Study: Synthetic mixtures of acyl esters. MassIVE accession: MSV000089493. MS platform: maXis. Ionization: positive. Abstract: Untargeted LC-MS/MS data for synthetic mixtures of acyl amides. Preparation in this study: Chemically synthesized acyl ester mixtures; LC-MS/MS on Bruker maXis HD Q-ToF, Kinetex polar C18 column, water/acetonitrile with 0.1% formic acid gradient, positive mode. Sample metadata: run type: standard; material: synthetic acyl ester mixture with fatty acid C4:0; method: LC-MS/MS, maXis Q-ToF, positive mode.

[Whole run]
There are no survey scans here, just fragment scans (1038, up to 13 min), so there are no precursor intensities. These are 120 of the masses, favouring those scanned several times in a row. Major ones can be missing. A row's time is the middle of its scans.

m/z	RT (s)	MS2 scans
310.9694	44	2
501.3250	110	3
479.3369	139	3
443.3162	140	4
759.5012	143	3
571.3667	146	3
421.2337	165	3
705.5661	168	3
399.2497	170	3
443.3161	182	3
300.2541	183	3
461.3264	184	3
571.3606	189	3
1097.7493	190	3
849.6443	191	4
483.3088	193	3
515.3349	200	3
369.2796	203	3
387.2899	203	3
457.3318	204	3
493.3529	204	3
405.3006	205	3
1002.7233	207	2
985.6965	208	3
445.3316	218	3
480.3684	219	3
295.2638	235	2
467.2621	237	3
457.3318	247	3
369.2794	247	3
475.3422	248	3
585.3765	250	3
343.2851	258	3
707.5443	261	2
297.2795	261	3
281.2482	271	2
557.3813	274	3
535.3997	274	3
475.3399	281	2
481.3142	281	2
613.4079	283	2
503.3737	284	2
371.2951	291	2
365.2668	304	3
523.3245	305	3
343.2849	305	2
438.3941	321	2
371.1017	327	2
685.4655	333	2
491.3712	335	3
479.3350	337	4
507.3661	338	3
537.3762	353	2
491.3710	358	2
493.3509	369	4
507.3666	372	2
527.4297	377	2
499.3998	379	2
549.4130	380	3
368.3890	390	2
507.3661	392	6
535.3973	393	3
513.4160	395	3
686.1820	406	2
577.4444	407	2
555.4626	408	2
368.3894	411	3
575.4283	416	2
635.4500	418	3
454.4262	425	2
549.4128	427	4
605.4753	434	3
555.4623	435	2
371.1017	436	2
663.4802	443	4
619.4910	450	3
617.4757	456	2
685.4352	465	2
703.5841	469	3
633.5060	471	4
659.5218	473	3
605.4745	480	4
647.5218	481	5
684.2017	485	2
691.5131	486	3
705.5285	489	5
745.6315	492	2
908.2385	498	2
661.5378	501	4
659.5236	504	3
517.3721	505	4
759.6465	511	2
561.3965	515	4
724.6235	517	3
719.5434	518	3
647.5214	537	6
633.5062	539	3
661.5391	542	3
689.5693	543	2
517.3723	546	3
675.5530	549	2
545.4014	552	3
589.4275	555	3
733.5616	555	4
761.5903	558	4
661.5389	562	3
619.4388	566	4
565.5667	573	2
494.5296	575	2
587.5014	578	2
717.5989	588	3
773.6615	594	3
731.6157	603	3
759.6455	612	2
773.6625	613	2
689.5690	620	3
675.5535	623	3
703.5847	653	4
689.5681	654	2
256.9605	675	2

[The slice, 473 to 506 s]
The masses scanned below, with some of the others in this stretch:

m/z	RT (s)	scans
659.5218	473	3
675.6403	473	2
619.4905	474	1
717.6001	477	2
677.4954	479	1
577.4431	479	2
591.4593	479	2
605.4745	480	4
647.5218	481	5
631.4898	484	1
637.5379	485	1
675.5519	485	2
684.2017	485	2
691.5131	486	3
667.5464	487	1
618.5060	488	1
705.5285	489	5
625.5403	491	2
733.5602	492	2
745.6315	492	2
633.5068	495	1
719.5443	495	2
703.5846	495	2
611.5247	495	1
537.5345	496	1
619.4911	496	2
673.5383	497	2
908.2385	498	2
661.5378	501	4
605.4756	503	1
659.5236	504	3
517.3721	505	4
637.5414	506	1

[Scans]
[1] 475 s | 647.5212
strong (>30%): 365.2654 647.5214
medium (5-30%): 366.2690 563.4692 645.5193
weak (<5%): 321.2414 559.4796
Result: Tentative composition C38H72NaO6+. A better scan would help confirm this.
Fragment ions: 321.2414: C20H33O3+; 365.2654: C20H38NaO4+

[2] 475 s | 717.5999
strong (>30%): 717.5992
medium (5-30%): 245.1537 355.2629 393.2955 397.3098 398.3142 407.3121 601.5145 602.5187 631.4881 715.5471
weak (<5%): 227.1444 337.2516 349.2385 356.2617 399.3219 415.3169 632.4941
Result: Tentative composition C43H82NaO6+. A better scan would help confirm this.

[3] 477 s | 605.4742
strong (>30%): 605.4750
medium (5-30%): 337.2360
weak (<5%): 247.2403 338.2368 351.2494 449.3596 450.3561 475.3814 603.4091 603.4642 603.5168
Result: Tentative composition C35H66NaO6+.
Fragment ions: 337.2360: C20H33O4+; 351.2494: C19H36NaO4+; 605.4750: C35H66NaO6+ precursor

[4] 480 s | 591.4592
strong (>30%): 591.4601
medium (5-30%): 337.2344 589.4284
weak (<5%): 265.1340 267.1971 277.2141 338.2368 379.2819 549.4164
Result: Tentative composition C34H64NaO6+.

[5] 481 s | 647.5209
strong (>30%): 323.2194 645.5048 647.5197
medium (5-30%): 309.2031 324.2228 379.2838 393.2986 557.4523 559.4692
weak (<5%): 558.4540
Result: Tentative composition C38H72NaO6+. A better scan would help confirm this.

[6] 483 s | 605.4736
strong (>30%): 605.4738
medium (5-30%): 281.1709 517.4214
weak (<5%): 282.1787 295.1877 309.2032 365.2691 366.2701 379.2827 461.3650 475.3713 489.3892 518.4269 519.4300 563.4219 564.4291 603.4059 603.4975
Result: Tentative composition C35H66NaO6+.
Fragment ions: 281.1709: C14H26NaO4+; 295.1877: C15H28NaO4+; 309.2032: C16H30NaO4+; 365.2691: C22H37O4+; 489.3892: C29H54NaO4+ loss of C6H12O2; 517.4214: C31H58NaO4+ loss of C4H8O2; 605.4738: C35H66NaO6+ precursor

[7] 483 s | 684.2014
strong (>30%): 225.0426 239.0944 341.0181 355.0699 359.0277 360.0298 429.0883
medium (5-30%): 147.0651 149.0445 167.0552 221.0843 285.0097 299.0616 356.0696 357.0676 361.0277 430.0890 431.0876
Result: Likely siloxane background ion.

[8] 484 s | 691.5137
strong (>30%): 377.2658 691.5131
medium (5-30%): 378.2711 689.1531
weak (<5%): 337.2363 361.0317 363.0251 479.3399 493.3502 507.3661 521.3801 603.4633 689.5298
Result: Likely formula C39H72O8 ([M+Na]+, ion C39H72NaO8+).
Fragment ions: 337.2363: C20H33O4+; 377.2658: C21H38NaO4+; 521.3801: C29H54NaO6+ loss of C10H18O2; 603.4633: C37H63O6+; 691.5131: C39H72NaO8+ precursor

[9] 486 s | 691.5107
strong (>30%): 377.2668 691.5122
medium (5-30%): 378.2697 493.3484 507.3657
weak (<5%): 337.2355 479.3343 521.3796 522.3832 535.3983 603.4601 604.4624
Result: Likely formula C39H72O8 ([M+Na]+, ion C39H72NaO8+).
Fragment ions: 493.3484: C27H50NaO6+ loss of C12H22O2; 521.3796: C29H54NaO6+ loss of C10H18O2; 691.5122: C39H72NaO8+ precursor

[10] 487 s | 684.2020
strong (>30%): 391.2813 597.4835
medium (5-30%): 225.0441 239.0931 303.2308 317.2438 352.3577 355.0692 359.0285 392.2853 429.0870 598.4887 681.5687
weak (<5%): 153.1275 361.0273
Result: Likely siloxane background ion. A better scan would help confirm this.

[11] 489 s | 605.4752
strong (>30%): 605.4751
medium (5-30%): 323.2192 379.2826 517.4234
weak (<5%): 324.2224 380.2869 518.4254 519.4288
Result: Tentative composition C35H66NaO6+.
Fragment ions: 323.2192: C17H32NaO4+; 605.4751: C35H66NaO6+ precursor

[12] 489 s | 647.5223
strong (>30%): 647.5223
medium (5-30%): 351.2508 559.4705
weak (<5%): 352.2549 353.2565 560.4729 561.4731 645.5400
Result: Likely formula C38H72O6 ([M+Na]+, ion C38H72NaO6+).

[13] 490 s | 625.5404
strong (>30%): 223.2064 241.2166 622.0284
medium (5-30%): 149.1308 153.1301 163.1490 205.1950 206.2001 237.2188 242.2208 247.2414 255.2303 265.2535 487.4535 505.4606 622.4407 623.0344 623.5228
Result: Composition C38H73O6+; not identified further.

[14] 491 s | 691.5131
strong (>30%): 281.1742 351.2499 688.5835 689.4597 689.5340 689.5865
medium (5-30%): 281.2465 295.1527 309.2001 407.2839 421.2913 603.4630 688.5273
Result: Tentative composition C39H72NaO8+. A better scan would help confirm this.

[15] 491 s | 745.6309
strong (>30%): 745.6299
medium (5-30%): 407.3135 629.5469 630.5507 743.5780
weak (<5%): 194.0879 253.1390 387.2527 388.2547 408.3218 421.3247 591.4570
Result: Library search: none. Formula candidates: C42H85N2O8+ 0.58. Under C42H85N2O8+: assigned ions: 591.4570 C31H63N2O8+, 421.3247 C21H45N2O6+, 407.3135 C25H43O4+, 387.2527 C24H35O4+, 253.1390 C9H21N2O6+.

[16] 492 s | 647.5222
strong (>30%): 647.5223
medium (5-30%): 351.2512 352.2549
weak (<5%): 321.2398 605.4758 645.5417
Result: Likely formula C38H72O6 ([M+Na]+, ion C38H72NaO6+).
Fragment ions: 321.2398: C18H34NaO3+; 605.4758: C35H66NaO6+ loss of C3H6; 647.5223: C38H72NaO6+ precursor

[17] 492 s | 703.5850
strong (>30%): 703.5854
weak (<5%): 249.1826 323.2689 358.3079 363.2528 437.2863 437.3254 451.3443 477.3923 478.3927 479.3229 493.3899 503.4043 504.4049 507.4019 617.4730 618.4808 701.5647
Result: Tentative composition C42H80NaO6+.
Fragment ions: 249.1826: C14H26NaO2+; 363.2528: C22H35O4+; 437.2863: C23H42NaO6+; 437.3254: C26H45O5+; 493.3899: C30H53O5+; 503.4043: C30H56NaO4+; 617.4730: C36H66NaO6+ loss of C6H14; 703.5854: C42H80NaO6+ precursor
Ranked candidates for C42H80O6 [M+Na]+: 0.05 didodecyl 2-tetradecanoyloxybutanedioate, CCCCCCCCCCCCCC(=O)OC(CC(=O)OCCCCCCCCCCCC)C(=O)OCCCCCCCCCCCC; 0.95 something else

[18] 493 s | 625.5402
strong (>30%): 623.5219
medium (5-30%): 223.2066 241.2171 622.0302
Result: Tentative composition C38H73O6+.

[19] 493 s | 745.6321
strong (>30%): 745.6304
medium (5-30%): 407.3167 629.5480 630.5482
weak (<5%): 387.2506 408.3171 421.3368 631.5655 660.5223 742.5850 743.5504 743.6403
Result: Tentative composition C45H86NaO6+.
Fragment ions: 407.3167: C25H43O4+; 629.5480: C39H74NaO4+ loss of C6H12O2; 631.5655: C41H75O4+; 745.6304: C45H86NaO6+ precursor

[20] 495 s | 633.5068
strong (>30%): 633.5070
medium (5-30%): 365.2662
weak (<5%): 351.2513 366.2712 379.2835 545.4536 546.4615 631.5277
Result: Tentative composition C37H70NaO6+.
Fragment ions: 365.2662: C20H38NaO4+; 379.2835: C23H39O4+; 633.5070: C37H70NaO6+ precursor

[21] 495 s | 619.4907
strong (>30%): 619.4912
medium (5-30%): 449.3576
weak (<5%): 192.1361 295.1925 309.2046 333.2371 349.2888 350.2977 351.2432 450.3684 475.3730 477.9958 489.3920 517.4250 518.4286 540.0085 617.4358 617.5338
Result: Tentative composition C36H68NaO6+. A better scan would help confirm this.
Fragment ions: 309.2046: C18H29O4+; 449.3576: C26H50NaO4+ loss of C10H18O2; 475.3730: C28H52NaO4+ loss of C8H16O2; 489.3920: C29H54NaO4+ loss of C7H14O2; 517.4250: C33H57O4+; 619.4912: C36H68NaO6+ precursor

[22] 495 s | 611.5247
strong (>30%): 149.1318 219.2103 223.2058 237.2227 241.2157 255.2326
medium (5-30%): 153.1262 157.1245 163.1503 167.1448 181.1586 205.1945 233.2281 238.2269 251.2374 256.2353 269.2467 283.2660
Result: Tentative composition C37H71O6+.
Fragment ions: 149.1318: C11H17+; 153.1262: C10H17O+; 181.1586: C12H21O+; 205.1945: C15H25+; 219.2103: C16H27+; 223.2058: C15H27O+; 241.2157: C15H29O2+; 251.2374: C17H31O+; 255.2326: C16H31O2+; 269.2467: C17H33O2+

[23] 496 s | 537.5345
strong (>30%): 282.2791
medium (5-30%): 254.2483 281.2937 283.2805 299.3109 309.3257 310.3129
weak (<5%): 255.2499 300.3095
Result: Tentatively N-[2-(hexadecanoylamino)ethyl]hexadecanamide, CCCCCCCCCCCCCCCC(=O)NCCNC(=O)CCCCCCCCCCCCCCC or a related isomer (C34H68N2O2, [M+H]+).
Fragment ions: 254.2483: C16H32NO+; 281.2937: C18H37N2+; 282.2791: C18H36NO+; 309.3257: C20H41N2+

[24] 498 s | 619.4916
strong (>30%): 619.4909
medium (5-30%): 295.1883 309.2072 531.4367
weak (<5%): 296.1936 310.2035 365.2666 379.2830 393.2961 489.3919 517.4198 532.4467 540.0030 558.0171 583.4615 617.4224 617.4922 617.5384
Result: Tentative composition C36H68NaO6+.
Fragment ions: 295.1883: C15H28NaO4+; 393.2961: C22H42NaO4+; 489.3919: C29H54NaO4+ loss of C7H14O2; 517.4198: C31H58NaO4+ loss of C5H10O2; 531.4367: C32H60NaO4+ loss of C4H8O2; 619.4909: C36H68NaO6+ precursor

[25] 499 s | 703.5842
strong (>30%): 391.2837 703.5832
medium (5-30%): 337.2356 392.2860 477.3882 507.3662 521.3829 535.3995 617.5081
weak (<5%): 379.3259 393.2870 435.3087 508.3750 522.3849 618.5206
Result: Tentative composition C42H80NaO6+. A better scan would help confirm this.

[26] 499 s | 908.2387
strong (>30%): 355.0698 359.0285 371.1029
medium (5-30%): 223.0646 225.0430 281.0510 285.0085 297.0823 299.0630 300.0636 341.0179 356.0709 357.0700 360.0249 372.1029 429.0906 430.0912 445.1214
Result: Likely siloxane background ion.

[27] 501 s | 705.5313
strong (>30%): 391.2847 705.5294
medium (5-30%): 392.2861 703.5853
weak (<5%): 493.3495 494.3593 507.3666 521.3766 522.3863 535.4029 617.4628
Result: Tentative composition C40H74NaO8+. A better scan would help confirm this.
Fragment ions: 391.2847: C24H39O4+; 705.5294: C40H74NaO8+ precursor

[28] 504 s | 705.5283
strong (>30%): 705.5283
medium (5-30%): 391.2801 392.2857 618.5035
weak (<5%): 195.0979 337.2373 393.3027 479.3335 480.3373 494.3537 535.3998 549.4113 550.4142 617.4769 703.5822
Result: Tentative composition C40H74NaO8+.
Fragment ions: 195.0979: C9H16NaO3+; 337.2373: C20H33O4+; 391.2801: C22H40NaO4+; 479.3335: C26H48NaO6+; 535.3998: C32H55O6+; 705.5283: C40H74NaO8+ precursor

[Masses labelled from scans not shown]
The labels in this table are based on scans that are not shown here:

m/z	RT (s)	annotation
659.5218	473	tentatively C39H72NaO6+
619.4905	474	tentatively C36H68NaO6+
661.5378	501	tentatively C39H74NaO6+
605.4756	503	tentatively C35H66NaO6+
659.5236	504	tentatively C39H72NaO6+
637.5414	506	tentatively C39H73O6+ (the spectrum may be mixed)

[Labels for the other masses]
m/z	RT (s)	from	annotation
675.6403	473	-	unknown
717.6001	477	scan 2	tentatively C43H82NaO6+
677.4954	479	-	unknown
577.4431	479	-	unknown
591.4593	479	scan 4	tentatively C34H64NaO6+
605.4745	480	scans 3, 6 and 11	tentatively C35H66NaO6+
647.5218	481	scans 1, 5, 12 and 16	probably C38H72O6 [M+Na]+
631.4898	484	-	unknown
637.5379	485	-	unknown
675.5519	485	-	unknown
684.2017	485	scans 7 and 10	probably a siloxane background ion
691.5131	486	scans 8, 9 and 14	probably C39H72O8 [M+Na]+
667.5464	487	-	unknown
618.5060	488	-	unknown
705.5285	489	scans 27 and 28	tentatively C40H74NaO8+
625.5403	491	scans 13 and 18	probably C38H73O6+
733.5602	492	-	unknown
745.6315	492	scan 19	tentatively C45H86NaO6+
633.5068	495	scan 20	tentatively C37H70NaO6+
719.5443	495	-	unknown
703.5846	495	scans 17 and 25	tentatively C42H80NaO6+
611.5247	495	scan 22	tentatively C37H71O6+
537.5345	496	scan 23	tentatively N-[2-(hexadecanoylamino)ethyl]hexadecanamide or an isomer, C34H68N2O2 [M+H]+, usually a lab contaminant
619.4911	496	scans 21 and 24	tentatively C36H68NaO6+
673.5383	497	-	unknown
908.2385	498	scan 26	probably a siloxane background ion
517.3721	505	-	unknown